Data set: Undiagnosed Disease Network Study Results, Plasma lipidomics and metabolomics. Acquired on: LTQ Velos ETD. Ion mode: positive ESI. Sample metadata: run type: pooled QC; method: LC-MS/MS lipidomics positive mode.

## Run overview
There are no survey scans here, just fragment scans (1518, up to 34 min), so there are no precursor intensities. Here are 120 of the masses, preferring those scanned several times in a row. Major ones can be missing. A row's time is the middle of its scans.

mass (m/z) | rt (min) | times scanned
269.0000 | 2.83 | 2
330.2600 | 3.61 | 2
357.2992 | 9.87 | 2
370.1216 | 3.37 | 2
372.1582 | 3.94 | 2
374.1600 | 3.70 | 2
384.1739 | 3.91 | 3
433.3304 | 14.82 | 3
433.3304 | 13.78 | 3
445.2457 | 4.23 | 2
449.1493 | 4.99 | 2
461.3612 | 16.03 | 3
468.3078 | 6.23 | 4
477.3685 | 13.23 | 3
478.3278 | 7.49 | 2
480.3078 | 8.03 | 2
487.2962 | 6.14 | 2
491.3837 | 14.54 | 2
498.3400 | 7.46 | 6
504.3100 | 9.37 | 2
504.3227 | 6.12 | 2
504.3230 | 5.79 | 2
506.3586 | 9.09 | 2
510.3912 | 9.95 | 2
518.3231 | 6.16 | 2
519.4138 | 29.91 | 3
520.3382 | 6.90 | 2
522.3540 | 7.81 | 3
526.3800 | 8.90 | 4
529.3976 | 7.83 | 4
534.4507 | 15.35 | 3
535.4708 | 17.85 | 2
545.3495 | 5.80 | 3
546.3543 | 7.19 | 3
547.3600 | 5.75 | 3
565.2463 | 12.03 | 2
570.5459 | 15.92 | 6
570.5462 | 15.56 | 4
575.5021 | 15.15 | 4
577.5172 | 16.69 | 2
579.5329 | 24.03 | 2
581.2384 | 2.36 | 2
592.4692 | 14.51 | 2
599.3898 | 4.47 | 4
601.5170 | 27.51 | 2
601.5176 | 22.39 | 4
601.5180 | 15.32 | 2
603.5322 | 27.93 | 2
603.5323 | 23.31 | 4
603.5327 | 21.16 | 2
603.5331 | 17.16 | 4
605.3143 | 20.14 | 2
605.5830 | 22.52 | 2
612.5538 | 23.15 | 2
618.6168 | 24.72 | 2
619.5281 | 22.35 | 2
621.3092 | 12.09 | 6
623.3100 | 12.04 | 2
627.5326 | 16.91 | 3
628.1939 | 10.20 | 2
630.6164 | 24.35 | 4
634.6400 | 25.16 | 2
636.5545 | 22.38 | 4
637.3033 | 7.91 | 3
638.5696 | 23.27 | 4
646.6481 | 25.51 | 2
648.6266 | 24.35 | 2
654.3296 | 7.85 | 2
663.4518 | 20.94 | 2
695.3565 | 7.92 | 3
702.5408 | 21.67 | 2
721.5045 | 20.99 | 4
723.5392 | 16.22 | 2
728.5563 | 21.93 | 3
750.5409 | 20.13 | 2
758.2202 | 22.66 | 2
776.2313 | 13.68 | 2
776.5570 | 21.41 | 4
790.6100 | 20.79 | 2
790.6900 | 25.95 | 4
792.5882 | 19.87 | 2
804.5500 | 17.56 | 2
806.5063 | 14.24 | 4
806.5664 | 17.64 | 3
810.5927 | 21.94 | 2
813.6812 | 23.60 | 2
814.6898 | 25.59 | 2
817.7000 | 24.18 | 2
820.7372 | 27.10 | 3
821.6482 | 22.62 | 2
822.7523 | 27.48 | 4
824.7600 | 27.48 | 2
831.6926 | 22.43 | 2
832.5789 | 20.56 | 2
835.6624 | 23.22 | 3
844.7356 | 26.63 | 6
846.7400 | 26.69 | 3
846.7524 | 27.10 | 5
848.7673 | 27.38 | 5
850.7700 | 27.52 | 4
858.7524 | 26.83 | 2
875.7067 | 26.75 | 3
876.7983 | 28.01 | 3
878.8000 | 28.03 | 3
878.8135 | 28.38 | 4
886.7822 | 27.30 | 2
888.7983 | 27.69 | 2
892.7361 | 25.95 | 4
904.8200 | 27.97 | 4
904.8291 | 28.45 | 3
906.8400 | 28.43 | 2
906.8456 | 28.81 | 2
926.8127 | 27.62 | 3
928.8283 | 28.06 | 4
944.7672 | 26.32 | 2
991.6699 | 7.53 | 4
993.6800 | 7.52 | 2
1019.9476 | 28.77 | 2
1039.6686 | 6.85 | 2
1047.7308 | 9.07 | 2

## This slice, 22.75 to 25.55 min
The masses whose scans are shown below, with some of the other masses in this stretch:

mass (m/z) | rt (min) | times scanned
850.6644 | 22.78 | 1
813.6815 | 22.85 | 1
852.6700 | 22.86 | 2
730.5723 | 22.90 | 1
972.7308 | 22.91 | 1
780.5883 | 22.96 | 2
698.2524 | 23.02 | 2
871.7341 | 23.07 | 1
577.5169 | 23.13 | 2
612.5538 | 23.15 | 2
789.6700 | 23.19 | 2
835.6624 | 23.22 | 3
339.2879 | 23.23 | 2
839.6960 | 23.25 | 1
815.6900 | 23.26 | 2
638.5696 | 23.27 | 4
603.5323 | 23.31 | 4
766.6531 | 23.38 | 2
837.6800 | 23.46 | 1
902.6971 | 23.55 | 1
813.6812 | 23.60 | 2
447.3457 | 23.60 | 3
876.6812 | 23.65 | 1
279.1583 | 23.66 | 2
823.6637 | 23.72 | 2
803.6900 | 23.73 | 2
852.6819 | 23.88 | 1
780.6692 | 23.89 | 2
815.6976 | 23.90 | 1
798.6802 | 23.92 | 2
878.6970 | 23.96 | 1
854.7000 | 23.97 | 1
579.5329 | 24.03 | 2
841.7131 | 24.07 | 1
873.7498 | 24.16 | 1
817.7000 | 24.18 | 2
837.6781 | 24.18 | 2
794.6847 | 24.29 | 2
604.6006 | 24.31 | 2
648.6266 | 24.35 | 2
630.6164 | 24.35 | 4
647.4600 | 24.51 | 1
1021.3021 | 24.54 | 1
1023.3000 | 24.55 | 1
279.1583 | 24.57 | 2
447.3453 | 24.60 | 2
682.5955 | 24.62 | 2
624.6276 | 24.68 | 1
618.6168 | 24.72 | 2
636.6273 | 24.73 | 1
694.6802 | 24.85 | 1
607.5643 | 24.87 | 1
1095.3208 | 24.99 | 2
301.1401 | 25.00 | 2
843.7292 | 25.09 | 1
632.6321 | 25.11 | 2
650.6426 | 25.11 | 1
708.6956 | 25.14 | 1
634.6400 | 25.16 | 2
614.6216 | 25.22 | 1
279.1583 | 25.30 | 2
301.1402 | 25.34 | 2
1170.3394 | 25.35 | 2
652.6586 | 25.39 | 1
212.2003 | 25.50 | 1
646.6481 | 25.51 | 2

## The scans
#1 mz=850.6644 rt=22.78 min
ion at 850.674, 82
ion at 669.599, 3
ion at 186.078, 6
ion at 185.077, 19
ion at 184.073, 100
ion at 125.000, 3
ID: Lipid: PC O-42:5 (C50H92NO7P, [M+H]+).
Annotated peaks:
184.073 C5H15NO4P+
850.674 C50H93NO7P+ precursor

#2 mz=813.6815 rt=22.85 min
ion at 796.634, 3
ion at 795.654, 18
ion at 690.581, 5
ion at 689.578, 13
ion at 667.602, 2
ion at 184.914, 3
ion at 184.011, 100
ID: Composition C47H94N2O6P+; not identified further. A better scan would help confirm this.

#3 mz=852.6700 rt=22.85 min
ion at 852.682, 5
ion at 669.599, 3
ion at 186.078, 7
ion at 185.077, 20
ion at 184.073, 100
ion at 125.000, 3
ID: Tentatively the lipid PC O-42:5 (C50H92NO7P, [M+H]+). What was isolated is the M+2 isotope of that ion. Confidence 0.69.

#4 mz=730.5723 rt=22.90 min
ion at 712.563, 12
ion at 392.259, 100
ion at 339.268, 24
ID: Composition C41H81NO7P+; not identified further. A better scan would help confirm this.

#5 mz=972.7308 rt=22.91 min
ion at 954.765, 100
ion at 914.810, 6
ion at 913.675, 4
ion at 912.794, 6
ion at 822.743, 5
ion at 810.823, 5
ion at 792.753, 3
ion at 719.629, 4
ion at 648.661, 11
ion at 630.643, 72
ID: Ion formula probably C54H102NO13+. A better scan would help confirm this.

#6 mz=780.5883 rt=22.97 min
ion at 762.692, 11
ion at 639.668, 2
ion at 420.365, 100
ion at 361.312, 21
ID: Ion formula probably C45H83NO7P+. A better scan would help confirm this.

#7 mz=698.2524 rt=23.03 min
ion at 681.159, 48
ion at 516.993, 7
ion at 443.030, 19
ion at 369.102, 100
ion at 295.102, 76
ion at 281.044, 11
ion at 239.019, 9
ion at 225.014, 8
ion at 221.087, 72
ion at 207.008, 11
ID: Likely siloxane background ion. A better scan would help confirm this. Confidence 0.93.

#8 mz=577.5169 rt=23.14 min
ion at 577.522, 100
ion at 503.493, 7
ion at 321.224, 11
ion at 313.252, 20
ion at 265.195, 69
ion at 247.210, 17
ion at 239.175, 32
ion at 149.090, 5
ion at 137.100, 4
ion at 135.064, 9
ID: Likely formula C37H70O5 ([M+H-H2O]+, ion C37H69O4+). Confidence 0.88. Class: Glycerolipids. A better scan would help confirm this.
Annotated peaks:
135.064 C5H11O4+
265.195 C20H25+
313.252 C22H33O+
577.522 C37H69O4+ precursor

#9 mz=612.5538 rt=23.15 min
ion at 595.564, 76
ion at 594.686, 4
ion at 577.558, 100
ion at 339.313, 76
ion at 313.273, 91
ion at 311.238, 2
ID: Elutes with scan 8, and the two masses fit one molecule, C37H70O5, as [M+H-H2O]+ there and [M+NH4]+ here. That would make the ion C37H74NO5+.

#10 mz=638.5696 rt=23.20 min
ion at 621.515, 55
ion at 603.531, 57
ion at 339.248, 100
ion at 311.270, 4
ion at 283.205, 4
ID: Composition C39H76NO5+; not identified further. A better scan would help confirm this. Some main peaks are unassigned, so the spectrum may be mixed.

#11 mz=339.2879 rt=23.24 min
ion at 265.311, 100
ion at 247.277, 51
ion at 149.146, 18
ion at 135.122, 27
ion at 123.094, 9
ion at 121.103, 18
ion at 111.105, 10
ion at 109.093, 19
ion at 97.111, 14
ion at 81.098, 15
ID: Composition C21H39O3+; not identified further. A better scan would help confirm this. Some main peaks are unassigned, so the spectrum may be mixed.

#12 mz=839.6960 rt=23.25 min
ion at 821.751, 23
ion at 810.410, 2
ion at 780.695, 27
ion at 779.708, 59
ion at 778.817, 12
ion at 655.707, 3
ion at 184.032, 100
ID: Ion formula probably C49H96N2O6P+. A better scan would help confirm this.

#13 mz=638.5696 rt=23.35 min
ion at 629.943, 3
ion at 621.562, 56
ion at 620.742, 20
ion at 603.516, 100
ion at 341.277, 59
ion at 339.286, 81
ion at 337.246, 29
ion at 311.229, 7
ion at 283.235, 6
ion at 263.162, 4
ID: Composition C39H76NO5+; not identified further. A better scan would help confirm this. Some main peaks are unassigned, so the spectrum may be mixed.

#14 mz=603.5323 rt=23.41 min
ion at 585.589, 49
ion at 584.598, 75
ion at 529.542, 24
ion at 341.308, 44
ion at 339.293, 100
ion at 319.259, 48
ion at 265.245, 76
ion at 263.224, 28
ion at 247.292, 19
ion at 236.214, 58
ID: Ion formula probably C39H71O4+. Some main peaks are unassigned, so the spectrum may be mixed.

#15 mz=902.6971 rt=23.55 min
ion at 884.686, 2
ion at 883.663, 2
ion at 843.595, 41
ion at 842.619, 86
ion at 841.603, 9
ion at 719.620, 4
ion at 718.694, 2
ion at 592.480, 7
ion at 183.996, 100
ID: Ion formula probably C54H97NO7P+. A better scan would help confirm this.

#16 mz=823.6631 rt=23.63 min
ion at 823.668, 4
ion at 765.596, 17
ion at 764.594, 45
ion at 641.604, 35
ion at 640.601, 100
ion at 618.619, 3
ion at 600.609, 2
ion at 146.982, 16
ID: Likely formula C46H93N2O6P ([M+Na]+, ion C46H93N2NaO6P+). Confidence 0.90. Class: Sphingolipids.
Annotated peaks:
146.982 C2H5NaO4P+
764.594 C43H84NNaO6P+ loss of C3H9N
823.668 C46H93N2NaO6P+ precursor

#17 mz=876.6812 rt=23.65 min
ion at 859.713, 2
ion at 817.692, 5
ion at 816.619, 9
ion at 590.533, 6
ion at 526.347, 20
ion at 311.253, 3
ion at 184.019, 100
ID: Ion formula probably C52H95NO7P+. A better scan would help confirm this. Some main peaks are unassigned, so the spectrum may be mixed.

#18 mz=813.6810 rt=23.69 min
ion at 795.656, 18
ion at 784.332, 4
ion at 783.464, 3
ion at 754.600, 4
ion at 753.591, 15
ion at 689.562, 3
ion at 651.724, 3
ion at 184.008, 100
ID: Probably SM 42:2;O2, C47H93N2O6P, as [M+H]+. A better scan would help confirm this. Confidence 0.83.

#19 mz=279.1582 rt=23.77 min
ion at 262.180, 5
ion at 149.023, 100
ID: Likely formula C16H22O4 ([M+H]+, ion C16H23O4+). Confidence 0.77. Class: Benzene and substituted derivatives.
Ranked candidates for C16H22O4 [M+H]+:
Dibutyl phthalate, CCCCOC(=O)c1ccccc1C(=O)OCCCC (27%)
Diisobutyl phthalate, CC(C)COC(=O)c1ccccc1C(=O)OCC(C)C (8%)
Octyl hydrogen phthalate, CCCCCCCCOC(=O)c1ccccc1C(=O)O (7%)
not listed (58%)
Annotated peaks:
149.023 C8H5O3+

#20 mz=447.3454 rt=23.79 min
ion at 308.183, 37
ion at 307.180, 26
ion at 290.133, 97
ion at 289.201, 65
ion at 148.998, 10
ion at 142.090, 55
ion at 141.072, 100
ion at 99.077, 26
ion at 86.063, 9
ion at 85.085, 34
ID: Ion formula probably C28H47O4+. A better scan would help confirm this. Some main peaks are unassigned, so the spectrum may be mixed.

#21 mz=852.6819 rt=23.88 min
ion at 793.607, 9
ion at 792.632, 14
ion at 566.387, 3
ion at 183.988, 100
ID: Ion formula probably C50H95NO7P+. A better scan would help confirm this.

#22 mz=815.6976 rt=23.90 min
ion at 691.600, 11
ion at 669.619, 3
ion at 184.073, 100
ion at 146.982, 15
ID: Lipid SM 42:1;O2 (C47H95N2O6P, [M+H]+); chains and positions are not fixed. Confidence 0.97.
Annotated peaks:
184.073 C5H15NO4P+
691.600 C40H84O6P+

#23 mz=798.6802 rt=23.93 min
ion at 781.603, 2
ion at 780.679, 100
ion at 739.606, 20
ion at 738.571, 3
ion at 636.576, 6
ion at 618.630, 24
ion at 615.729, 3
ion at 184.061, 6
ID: Composition C47H92NO8+; not identified further. A better scan would help confirm this.

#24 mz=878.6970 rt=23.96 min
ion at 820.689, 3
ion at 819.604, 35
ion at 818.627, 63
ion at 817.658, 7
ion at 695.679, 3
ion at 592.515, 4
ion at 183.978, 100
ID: Ion formula probably C52H97NO7P+.

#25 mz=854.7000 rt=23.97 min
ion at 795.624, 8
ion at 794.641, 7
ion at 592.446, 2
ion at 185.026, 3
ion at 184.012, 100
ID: Ion formula probably C50H97NO7P+. A better scan would help confirm this. Confidence 0.79.
Annotated peaks:
794.641 C47H89NO6P+ loss of C3H8O
795.624 C47H88O7P+ loss of C3H9N

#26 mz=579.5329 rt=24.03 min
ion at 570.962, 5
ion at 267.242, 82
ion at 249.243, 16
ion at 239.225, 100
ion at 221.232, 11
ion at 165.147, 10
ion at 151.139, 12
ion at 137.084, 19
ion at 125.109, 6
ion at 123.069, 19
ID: Composition C37H71O4+; not identified further. A better scan would help confirm this.

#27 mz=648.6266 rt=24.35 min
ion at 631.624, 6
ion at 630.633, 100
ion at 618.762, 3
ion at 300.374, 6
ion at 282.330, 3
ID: Ion formula probably C42H82NO3+. Some main peaks are unassigned, so the spectrum may be mixed.

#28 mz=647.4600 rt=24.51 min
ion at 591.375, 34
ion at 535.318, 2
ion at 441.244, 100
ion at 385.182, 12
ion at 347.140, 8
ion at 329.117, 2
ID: Ion formula probably C42H64O3P+. A better scan would help confirm this.

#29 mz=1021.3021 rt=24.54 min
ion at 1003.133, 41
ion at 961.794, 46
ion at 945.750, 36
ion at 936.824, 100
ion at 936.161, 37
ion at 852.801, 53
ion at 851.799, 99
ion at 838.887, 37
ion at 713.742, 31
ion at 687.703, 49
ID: Ion formula probably C47H54N2NaO22+. Another ion of the same compound would help confirm this. Some main peaks are unassigned, so the spectrum may be mixed.

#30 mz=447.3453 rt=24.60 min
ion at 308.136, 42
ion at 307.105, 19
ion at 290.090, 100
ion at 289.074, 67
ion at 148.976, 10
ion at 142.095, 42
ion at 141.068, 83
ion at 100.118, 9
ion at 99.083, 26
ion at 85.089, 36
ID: Ion formula probably C28H47O4+. A better scan would help confirm this. Some main peaks are unassigned, so the spectrum may be mixed.

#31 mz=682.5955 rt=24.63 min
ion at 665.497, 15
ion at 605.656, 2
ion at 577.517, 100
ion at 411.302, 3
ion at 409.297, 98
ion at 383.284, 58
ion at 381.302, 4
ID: Composition C41H80NO6+; not identified further. A better scan would help confirm this. Some main peaks are unassigned, so the spectrum may be mixed.

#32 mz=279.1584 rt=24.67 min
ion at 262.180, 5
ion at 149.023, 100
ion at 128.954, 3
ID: Likely formula C16H22O4 ([M+H]+, ion C16H23O4+). Confidence 0.98. Class: Benzene and substituted derivatives.
Annotated peaks:
149.023 C8H5O3+

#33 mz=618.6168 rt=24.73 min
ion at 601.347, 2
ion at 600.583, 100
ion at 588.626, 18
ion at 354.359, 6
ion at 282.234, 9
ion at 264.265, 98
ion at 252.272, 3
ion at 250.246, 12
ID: Probably Cer 41:1;O2, C41H81NO3, as [M+H-H2O]+.

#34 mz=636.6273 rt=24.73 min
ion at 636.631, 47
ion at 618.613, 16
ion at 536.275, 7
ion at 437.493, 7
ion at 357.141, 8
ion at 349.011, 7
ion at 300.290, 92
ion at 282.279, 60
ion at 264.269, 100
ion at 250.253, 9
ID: Elutes with scan 33, and together they fit one molecule, C41H81NO3, as [M+H-H2O]+ there and [M+H]+ here. Lipid: Cer 18:1;O2/23:0 (C41H81NO3, [M+H]+).
Annotated peaks:
250.253 C17H32N+
264.269 C18H34N+
282.279 C18H36NO+
300.290 C18H38NO2+
636.631 C41H82NO3+ precursor

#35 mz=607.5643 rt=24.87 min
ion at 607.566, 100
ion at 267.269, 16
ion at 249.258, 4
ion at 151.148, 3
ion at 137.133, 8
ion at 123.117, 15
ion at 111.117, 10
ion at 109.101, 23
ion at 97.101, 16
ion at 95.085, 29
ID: Composition C39H75O4+; not identified further. Confidence 1.00. Class: Glycerolipids.
Annotated peaks:
95.085 C7H11+
97.101 C7H13+
109.101 C8H13+
111.117 C8H15+
123.117 C9H15+
137.133 C10H17+
151.148 C11H19+
249.258 C18H33+
267.269 C18H35O+
607.566 C39H75O4+ precursor

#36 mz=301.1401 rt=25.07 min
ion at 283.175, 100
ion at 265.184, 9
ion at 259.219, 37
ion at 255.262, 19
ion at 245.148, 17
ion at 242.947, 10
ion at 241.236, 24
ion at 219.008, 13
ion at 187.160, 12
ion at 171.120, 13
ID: Ion formula probably C16H22NaO4+. A better scan would help confirm this.

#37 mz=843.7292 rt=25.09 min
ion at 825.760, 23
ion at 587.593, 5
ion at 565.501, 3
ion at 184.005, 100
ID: Ion formula probably C49H100N2O6P+. A better scan would help confirm this.

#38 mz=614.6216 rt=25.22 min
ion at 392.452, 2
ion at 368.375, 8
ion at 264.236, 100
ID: Composition C42H80NO+; not identified further. A better scan would help confirm this. Some main peaks are unassigned, so the spectrum may be mixed.

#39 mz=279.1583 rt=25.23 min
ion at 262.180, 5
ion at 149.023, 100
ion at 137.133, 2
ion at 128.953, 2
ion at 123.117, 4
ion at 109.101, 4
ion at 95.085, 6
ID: Likely formula C16H22O4 ([M+H]+, ion C16H23O4+). Confidence 0.97. Class: Benzene and substituted derivatives.
Annotated peaks:
95.085 C7H11+
149.023 C8H5O3+

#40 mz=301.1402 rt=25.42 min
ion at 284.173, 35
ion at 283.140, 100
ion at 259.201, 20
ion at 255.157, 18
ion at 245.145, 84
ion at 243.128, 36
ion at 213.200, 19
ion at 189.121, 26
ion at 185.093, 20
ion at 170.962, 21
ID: Ion formula probably C16H22NaO4+. A better scan would help confirm this.

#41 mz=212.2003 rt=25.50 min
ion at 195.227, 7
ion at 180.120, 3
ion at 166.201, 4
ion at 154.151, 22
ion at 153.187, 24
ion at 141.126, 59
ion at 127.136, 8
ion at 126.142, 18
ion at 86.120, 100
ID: Ion formula probably C13H26NO+. Some main peaks are unassigned, so the spectrum may be mixed.

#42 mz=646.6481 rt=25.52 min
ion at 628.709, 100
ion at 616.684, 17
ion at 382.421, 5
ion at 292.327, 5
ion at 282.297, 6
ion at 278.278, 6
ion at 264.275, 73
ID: Composition C43H84NO2+; not identified further. A better scan would help confirm this. Some main peaks are unassigned, so the spectrum may be mixed.

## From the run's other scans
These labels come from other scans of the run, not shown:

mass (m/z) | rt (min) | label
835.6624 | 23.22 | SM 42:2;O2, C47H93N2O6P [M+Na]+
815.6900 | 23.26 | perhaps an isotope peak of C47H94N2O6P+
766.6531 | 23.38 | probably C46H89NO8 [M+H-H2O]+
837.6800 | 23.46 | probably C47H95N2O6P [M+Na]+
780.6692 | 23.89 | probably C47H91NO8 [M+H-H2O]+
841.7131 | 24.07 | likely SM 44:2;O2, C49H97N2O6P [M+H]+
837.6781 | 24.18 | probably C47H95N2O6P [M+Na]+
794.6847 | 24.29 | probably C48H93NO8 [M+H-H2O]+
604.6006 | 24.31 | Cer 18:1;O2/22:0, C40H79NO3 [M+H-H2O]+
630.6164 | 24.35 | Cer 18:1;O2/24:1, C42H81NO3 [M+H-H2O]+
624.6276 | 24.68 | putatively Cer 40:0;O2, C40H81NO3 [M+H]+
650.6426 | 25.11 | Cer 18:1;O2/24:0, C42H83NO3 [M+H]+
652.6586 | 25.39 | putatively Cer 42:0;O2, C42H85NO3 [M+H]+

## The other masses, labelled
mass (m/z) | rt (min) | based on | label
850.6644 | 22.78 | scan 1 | PC O-42:5, C50H92NO7P [M+H]+
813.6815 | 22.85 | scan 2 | probably C47H94N2O6P+
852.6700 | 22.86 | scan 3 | perhaps an isotope peak of C50H93NO7P+
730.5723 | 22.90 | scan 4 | probably C41H81NO7P+
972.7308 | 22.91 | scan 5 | tentatively C54H102NO13+
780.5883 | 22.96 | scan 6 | tentatively C45H83NO7P+
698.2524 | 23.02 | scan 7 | probably a siloxane background ion
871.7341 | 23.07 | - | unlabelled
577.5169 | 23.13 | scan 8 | probably C37H70O5 [M+H-H2O]+
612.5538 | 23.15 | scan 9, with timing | probably [M+NH4]+ of the molecule that gives 577.5169 (C37H70O5)
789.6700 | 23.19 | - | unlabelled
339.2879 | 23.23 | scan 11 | probably C21H39O3+ (the spectrum may be mixed)
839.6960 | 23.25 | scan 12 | tentatively C49H96N2O6P+
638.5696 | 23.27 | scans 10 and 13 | probably C39H76NO5+ (the spectrum may be mixed)
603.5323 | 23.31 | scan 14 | tentatively C39H71O4+ (the spectrum may be mixed)
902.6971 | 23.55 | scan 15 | tentatively C54H97NO7P+
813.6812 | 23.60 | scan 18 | likely SM 42:2;O2, C47H93N2O6P [M+H]+
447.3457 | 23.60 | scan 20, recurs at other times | tentatively C28H47O4+ (the spectrum may be mixed) (perhaps background, or a peak's tail)
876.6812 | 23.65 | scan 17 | tentatively C52H95NO7P+ (the spectrum may be mixed)
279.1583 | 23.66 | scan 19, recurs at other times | probably C16H22O4 [M+H]+ (perhaps background, or a peak's tail)
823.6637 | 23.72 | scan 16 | probably C46H93N2O6P [M+Na]+
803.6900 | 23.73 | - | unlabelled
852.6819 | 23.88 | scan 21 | tentatively C50H95NO7P+
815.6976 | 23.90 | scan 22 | SM 42:1;O2, C47H95N2O6P [M+H]+
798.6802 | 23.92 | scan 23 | probably C47H92NO8+
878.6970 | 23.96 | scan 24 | tentatively C52H97NO7P+
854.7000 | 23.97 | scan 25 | tentatively C50H97NO7P+
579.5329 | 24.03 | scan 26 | probably C37H71O4+
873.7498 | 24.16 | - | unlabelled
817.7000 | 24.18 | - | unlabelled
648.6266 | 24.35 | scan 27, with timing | probably [M+H]+ of the molecule that gives 630.6164 (Cer 18:1;O2/24:1)
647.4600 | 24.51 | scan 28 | tentatively C42H64O3P+
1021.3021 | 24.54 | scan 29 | tentatively C47H54N2NaO22+ (the spectrum may be mixed)
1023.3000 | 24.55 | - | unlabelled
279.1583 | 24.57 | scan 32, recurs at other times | probably C16H22O4 [M+H]+ (perhaps background, or a peak's tail)
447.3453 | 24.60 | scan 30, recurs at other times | tentatively C28H47O4+ (the spectrum may be mixed) (perhaps background, or a peak's tail)
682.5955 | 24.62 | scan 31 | probably C41H80NO6+ (the spectrum may be mixed)
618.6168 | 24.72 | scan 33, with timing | probably [M+H-H2O]+ of the molecule that gives 636.6273 (Cer 18:1;O2/23:0)
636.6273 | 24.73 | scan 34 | Cer 18:1;O2/23:0, C41H81NO3 [M+H]+
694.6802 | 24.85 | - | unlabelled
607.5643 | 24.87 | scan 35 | C39H75O4+
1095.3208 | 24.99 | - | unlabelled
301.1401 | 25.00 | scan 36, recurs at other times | tentatively C16H22NaO4+ (perhaps background, or a peak's tail)
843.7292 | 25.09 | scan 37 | tentatively C49H100N2O6P+
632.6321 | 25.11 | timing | probably [M+H-H2O]+ of the molecule that gives 650.6426 (Cer 18:1;O2/24:0)
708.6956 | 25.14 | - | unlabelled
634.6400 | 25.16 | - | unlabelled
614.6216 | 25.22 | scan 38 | probably C42H80NO+ (the spectrum may be mixed)
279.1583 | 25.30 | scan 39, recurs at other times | probably C16H22O4 [M+H]+ (perhaps background, or a peak's tail)
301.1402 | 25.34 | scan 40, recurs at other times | tentatively C16H22NaO4+ (perhaps background, or a peak's tail)
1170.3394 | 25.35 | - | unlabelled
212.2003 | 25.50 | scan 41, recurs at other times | tentatively C13H26NO+ (the spectrum may be mixed) (perhaps background, or a peak's tail)
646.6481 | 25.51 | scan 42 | probably C43H84NO2+ (the spectrum may be mixed)

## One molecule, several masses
- At 23.13 min, 2 masses probably come from one molecule, C37H70O5: 577.5169 [M+H-H2O]+ and 612.5538 [M+NH4]+.
- At 24.35 min, 2 masses probably come from one molecule, Cer 18:1;O2/24:1 (C42H81NO3): 630.6164 [M+H-H2O]+ and 648.6266 [M+H]+.
- At 24.73 min, 2 masses probably come from one molecule, Cer 18:1;O2/23:0 (C41H81NO3): 636.6273 [M+H]+ and 618.6168 [M+H-H2O]+.
- At 25.11 min, 2 masses probably come from one molecule, Cer 18:1;O2/24:0 (C42H83NO3): 650.6426 [M+H]+ and 632.6321 [M+H-H2O]+.